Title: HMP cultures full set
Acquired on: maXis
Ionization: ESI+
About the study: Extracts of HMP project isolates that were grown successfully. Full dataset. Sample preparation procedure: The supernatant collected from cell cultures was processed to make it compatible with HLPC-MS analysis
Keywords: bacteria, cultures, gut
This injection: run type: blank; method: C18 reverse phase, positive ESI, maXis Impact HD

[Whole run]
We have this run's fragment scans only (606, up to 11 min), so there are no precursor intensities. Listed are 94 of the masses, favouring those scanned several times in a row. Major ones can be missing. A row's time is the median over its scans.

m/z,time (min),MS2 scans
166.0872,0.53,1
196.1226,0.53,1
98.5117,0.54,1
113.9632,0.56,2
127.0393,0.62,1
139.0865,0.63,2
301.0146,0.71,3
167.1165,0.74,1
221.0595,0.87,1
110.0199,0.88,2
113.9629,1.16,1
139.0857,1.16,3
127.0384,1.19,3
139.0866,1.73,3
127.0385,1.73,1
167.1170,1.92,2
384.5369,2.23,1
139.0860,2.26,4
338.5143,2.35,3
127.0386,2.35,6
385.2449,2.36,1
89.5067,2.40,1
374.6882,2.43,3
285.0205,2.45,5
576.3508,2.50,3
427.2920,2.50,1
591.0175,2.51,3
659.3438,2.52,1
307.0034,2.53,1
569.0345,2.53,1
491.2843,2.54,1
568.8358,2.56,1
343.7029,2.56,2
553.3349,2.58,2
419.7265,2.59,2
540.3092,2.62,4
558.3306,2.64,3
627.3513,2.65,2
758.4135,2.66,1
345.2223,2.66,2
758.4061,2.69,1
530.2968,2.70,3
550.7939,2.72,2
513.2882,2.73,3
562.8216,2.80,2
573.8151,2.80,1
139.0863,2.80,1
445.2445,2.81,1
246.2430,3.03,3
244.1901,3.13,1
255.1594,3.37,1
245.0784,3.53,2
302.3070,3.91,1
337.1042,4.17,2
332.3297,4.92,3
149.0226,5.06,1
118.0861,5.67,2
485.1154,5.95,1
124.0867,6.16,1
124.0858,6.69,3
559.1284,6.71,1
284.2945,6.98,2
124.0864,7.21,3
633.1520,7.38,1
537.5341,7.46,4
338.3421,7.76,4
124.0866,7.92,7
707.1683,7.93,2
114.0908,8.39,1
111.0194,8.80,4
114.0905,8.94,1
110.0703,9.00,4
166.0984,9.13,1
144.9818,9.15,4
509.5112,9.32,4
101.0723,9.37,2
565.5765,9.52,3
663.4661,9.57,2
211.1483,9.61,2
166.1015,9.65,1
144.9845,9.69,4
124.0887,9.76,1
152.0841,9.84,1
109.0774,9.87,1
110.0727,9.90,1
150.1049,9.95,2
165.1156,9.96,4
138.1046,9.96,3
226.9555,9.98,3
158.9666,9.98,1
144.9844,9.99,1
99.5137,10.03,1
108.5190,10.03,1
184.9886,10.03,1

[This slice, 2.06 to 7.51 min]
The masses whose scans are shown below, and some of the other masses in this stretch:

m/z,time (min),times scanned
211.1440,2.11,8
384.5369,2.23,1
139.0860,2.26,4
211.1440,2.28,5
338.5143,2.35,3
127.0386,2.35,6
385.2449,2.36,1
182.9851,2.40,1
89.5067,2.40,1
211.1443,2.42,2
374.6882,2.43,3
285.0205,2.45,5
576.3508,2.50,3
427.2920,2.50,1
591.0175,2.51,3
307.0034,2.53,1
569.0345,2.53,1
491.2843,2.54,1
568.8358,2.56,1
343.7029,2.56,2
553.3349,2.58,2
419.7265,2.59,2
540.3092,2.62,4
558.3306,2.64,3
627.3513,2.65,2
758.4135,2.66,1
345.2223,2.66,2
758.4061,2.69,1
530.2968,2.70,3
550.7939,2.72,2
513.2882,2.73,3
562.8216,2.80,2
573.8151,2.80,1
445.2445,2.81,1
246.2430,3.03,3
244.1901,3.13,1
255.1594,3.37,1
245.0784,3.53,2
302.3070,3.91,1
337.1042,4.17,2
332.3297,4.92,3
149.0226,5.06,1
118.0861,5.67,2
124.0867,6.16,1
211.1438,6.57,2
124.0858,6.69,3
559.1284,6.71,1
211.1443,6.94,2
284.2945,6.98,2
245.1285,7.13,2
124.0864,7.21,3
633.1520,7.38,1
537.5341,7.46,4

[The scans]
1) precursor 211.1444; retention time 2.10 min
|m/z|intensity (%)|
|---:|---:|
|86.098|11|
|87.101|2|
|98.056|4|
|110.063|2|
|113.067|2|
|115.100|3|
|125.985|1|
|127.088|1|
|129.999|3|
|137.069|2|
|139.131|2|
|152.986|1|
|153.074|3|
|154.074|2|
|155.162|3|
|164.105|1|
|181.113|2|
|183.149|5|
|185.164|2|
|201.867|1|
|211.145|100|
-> Ion C11H19N2O2+, likely [M+H]+ of C11H18N2O2; structure open.

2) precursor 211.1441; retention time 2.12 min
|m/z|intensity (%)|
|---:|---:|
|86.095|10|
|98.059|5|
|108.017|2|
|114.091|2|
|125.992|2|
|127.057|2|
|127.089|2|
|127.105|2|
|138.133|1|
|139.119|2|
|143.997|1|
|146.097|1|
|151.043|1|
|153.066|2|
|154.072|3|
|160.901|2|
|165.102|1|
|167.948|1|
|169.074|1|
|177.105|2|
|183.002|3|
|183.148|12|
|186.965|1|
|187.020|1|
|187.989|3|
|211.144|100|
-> [M+H]+ of C11H18N2O2; a weak lead is Cyclo(proline-leucine), CC(C)CC1NC(=O)C2CCCN2C1=O or something close to it.

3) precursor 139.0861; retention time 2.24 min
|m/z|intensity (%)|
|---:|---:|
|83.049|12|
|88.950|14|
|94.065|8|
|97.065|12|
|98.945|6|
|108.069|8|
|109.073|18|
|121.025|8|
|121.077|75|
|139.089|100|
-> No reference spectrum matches. No confident formula. Mass differences fit CH3NO to 94.065. By mass alone: 97.065 C6H9O+, 94.065 C6H8N+, 83.049 C5H7O+.

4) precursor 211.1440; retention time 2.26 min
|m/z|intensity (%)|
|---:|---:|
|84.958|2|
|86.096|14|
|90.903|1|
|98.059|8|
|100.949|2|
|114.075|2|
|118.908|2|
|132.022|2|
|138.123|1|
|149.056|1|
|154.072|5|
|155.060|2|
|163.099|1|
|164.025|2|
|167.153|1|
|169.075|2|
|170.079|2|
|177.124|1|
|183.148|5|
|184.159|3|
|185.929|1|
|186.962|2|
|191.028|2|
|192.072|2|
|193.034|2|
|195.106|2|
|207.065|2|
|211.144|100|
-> [M+H]+ of C11H18N2O2; a weak lead is Cyclo(proline-leucine), CC(C)CC1NC(=O)C2CCCN2C1=O or something close to it.

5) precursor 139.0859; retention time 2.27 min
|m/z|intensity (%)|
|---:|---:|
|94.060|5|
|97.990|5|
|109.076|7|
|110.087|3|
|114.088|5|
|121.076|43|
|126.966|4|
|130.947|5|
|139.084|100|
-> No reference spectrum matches. Ranked ion formulas (unconfirmed): C7H11N2O+, score 0.80. If right, neutral C7H10N2O, [M+H]+. Assuming C7H11N2O+: assigned ions: 121.076 C7H9N2+, 109.076 C6H9N2+. Mass differences fit H2O to 121.076.

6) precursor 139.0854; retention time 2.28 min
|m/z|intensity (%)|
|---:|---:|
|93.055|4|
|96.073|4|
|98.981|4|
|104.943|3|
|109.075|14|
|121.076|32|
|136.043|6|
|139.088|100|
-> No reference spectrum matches. Ranked ion formulas (unconfirmed): C7H11N2O+, score 0.80. If right, neutral C7H10N2O, [M+H]+. Assuming C7H11N2O+: fragment formulas: 121.076 C7H9N2+, 109.075 C6H9N2+. Mass differences fit CH2O to 109.075.

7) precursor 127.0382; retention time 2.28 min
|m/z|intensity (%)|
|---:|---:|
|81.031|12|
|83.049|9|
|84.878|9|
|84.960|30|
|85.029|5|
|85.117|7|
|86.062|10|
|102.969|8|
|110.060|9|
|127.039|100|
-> Ion formula probably C6H7O3+. This scan alone may not settle the call.

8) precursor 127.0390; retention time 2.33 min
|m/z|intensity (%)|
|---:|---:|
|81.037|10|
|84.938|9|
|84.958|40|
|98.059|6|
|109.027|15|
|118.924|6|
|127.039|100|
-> Ion formula probably C6H7O3+. This scan alone may not settle the call.

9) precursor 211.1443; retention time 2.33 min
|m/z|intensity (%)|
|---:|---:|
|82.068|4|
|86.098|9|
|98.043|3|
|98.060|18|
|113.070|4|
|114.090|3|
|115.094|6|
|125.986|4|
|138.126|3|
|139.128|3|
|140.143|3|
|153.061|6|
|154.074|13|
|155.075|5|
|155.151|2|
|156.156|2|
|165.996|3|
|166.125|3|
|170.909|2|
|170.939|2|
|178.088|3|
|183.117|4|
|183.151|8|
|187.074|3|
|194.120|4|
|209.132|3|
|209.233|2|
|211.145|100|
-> [M+H]+ of C11H18N2O2; a weak lead is Cyclo(proline-leucine), CC(C)CC1NC(=O)C2CCCN2C1=O or something close to it.

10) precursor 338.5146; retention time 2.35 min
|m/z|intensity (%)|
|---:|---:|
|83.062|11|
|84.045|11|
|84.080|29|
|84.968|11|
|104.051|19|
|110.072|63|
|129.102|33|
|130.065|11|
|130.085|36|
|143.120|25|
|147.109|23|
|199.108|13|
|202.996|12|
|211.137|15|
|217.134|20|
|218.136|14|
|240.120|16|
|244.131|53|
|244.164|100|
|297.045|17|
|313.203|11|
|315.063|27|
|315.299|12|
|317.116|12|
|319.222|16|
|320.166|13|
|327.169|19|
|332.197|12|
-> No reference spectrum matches. No confident formula. By mass alone: 130.065 C9H8N+, 84.080 C5H10N+, 84.045 C4H6NO+.

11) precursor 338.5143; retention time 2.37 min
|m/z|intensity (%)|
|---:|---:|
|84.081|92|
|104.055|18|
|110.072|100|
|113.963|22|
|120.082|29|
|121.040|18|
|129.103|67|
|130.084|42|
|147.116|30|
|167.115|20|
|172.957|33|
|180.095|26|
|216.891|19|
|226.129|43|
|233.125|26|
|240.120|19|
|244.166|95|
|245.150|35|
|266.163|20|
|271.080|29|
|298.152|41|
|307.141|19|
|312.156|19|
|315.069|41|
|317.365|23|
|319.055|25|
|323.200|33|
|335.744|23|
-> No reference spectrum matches. No confident formula. By mass alone: 84.081 C5H10N+.

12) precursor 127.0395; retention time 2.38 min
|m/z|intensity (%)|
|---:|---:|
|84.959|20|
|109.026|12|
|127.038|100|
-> Ion formula probably C6H7O3+. This scan alone may not settle the call.

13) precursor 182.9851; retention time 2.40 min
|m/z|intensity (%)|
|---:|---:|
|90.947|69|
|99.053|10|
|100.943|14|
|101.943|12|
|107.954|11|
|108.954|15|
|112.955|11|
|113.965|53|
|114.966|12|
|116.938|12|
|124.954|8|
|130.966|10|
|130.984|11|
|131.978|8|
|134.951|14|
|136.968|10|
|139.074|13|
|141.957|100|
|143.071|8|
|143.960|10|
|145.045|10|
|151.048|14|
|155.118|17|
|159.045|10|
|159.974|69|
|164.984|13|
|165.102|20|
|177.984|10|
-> Likely inorganic or metal-containing ion. This scan alone may not settle the call.

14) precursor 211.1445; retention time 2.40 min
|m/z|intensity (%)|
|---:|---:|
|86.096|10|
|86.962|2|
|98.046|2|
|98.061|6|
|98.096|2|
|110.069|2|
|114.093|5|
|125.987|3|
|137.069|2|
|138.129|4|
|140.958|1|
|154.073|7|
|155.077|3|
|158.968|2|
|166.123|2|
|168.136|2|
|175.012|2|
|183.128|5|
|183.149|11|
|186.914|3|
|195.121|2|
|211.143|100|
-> [M+H]+ of C11H18N2O2; a weak lead is Cyclo(proline-leucine), CC(C)CC1NC(=O)C2CCCN2C1=O or something close to it.

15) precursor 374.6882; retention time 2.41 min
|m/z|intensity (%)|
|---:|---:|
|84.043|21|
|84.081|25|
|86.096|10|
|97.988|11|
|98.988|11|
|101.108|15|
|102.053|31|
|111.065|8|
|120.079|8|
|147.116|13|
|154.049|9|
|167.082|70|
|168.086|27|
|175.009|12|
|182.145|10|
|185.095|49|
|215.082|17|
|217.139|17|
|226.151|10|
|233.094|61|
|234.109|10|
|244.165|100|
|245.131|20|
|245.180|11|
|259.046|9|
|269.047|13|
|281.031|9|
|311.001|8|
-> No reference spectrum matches. No confident formula. By mass alone: 147.116 C11H15+, 111.065 C4H7N4+, 101.108 C5H13N2+, 86.096 C5H12N+, 84.081 C5H10N+.

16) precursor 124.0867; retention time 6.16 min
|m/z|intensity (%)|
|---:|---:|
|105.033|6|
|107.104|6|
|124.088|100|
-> The ion is C6H10N3+. This scan alone may not settle the call.

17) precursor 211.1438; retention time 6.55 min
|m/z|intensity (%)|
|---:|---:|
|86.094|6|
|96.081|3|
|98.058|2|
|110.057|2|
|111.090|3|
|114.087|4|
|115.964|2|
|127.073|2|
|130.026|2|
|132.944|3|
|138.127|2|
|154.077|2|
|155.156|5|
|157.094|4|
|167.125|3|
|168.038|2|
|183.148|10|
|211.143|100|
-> [M+H]+ of C11H18N2O2; a weak lead is Cyclo(proline-leucine), CC(C)CC1NC(=O)C2CCCN2C1=O or something close to it.

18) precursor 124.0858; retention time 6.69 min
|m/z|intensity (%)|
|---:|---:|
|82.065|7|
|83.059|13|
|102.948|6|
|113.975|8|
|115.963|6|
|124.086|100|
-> The ion is C6H10N3+. This scan alone may not settle the call.
Peak assignments:
  m/z 124.086 precursor
  m/z 83.059 C4H7N2+
  m/z 82.065 C5H8N+

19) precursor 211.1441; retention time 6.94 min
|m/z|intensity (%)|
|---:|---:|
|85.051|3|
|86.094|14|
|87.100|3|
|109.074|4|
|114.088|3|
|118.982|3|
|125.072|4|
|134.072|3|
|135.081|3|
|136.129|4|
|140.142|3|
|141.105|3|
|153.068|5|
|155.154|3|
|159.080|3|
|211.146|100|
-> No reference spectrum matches. No confident formula. By mass alone: 155.154 C9H19N2+, 140.142 C9H18N+, 135.081 C9H11O+.

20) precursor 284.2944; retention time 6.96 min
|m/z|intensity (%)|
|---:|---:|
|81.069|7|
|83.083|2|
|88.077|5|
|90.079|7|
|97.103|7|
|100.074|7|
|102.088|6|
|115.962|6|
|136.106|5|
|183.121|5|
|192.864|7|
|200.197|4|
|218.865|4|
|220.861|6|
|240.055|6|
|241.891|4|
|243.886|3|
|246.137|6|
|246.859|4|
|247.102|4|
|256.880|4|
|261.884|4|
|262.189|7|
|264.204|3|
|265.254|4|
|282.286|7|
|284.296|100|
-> Ion formula probably C18H38NO+.

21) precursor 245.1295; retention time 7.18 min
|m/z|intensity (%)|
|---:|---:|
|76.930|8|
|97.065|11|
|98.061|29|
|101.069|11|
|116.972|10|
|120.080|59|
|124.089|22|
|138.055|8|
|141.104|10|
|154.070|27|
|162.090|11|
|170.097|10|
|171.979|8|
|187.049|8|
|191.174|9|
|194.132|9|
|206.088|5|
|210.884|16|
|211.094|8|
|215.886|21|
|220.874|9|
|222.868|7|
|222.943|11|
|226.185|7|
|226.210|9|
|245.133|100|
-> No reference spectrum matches. No confident formula. Mass differences fit C2H5NO2 to 170.097. By mass alone: 170.097 C12H12N+, 120.080 C8H10N+, 98.061 C5H8NO+.

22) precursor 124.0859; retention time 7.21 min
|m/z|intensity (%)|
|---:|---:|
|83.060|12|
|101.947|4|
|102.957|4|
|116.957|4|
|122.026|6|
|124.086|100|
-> Ion formula probably C6H10N3+. This scan alone may not settle the call.

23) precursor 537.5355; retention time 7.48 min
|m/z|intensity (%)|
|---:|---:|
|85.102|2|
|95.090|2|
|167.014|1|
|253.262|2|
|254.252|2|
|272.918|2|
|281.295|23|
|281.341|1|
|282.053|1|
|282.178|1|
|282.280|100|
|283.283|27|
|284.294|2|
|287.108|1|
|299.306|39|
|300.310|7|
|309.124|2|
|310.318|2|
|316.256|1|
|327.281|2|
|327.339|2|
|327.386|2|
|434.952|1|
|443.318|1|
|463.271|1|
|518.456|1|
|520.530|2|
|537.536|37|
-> [M+H]+ of C34H68N2O2; a weak lead is N-[2-(hexadecanoylamino)ethyl]hexadecanamide, CCCCCCCCCCCCCCCC(=O)NCCNC(=O)CCCCCCCCCCCCCCC or something close to it. Likely class: Fatty Acyls.
Peak assignments:
  m/z 537.536 precursor
  m/z 299.306 C18H39N2O+
  m/z 282.280 C18H36NO+
  m/z 281.295 C18H37N2+

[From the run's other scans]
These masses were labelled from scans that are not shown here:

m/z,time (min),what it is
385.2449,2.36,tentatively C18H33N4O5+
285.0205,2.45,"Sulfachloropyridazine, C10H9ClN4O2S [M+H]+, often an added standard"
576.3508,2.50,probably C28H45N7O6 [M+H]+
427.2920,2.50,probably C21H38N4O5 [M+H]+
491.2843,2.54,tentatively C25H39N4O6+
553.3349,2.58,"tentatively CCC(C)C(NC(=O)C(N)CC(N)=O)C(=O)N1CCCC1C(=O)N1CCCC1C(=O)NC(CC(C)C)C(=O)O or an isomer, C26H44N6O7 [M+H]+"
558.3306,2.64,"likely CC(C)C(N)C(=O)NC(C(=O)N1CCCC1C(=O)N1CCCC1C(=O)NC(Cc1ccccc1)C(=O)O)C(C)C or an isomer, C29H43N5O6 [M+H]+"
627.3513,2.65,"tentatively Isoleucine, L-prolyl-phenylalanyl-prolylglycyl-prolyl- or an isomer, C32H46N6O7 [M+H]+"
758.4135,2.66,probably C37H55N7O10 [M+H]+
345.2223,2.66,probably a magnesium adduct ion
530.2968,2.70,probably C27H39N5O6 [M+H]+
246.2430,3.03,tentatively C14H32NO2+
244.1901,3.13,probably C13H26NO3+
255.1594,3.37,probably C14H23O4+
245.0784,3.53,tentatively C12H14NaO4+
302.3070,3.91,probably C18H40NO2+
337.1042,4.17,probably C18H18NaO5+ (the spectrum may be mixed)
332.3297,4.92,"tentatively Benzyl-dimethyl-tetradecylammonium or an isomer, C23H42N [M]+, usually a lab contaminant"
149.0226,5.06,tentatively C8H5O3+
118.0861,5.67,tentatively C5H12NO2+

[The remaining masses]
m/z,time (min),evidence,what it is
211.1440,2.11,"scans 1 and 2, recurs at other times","tentatively Cyclo(proline-leucine) or an isomer, C11H18N2O2 [M+H]+ (perhaps background, or a peak's tail)"
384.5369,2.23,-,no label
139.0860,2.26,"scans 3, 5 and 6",no label
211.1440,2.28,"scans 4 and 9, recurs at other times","tentatively Cyclo(proline-leucine) or an isomer, C11H18N2O2 [M+H]+ (perhaps background, or a peak's tail)"
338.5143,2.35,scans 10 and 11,no label
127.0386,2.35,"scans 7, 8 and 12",tentatively C6H7O3+
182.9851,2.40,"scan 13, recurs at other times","probably an inorganic or metal-containing ion (perhaps background, or a peak's tail)"
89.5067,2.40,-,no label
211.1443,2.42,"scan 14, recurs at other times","tentatively Cyclo(proline-leucine) or an isomer, C11H18N2O2 [M+H]+ (perhaps background, or a peak's tail)"
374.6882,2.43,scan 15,no label
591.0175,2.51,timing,"probably [2M+Na]+ of the molecule that gives 285.0205 (Sulfachloropyridazine), often an added standard"
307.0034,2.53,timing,"probably [M+Na]+ of the molecule that gives 285.0205 (Sulfachloropyridazine), often an added standard"
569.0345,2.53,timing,"probably [2M+H]+ of the molecule that gives 285.0205 (Sulfachloropyridazine), often an added standard"
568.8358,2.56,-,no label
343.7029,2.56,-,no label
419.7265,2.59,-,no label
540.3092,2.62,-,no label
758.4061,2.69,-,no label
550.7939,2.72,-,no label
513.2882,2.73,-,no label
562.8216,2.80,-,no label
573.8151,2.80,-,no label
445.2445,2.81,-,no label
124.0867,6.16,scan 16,probably C6H10N3+
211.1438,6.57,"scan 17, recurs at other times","tentatively Cyclo(proline-leucine) or an isomer, C11H18N2O2 [M+H]+ (perhaps background, or a peak's tail)"
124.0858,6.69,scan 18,probably C6H10N3+
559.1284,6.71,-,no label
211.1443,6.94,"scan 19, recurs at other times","no label (perhaps background, or a peak's tail)"
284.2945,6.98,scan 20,tentatively C18H38NO+
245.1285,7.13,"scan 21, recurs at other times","no label (perhaps background, or a peak's tail)"
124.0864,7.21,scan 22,tentatively C6H10N3+
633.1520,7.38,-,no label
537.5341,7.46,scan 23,"tentatively N-[2-(hexadecanoylamino)ethyl]hexadecanamide or an isomer, C34H68N2O2 [M+H]+, usually a lab contaminant"

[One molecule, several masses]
- At 2.45 min, 4 masses probably come from one molecule, Sulfachloropyridazine (C10H9ClN4O2S), often an added standard: 285.0205 [M+H]+, 307.0034 [M+Na]+, 569.0345 [2M+H]+ and 591.0175 [2M+Na]+.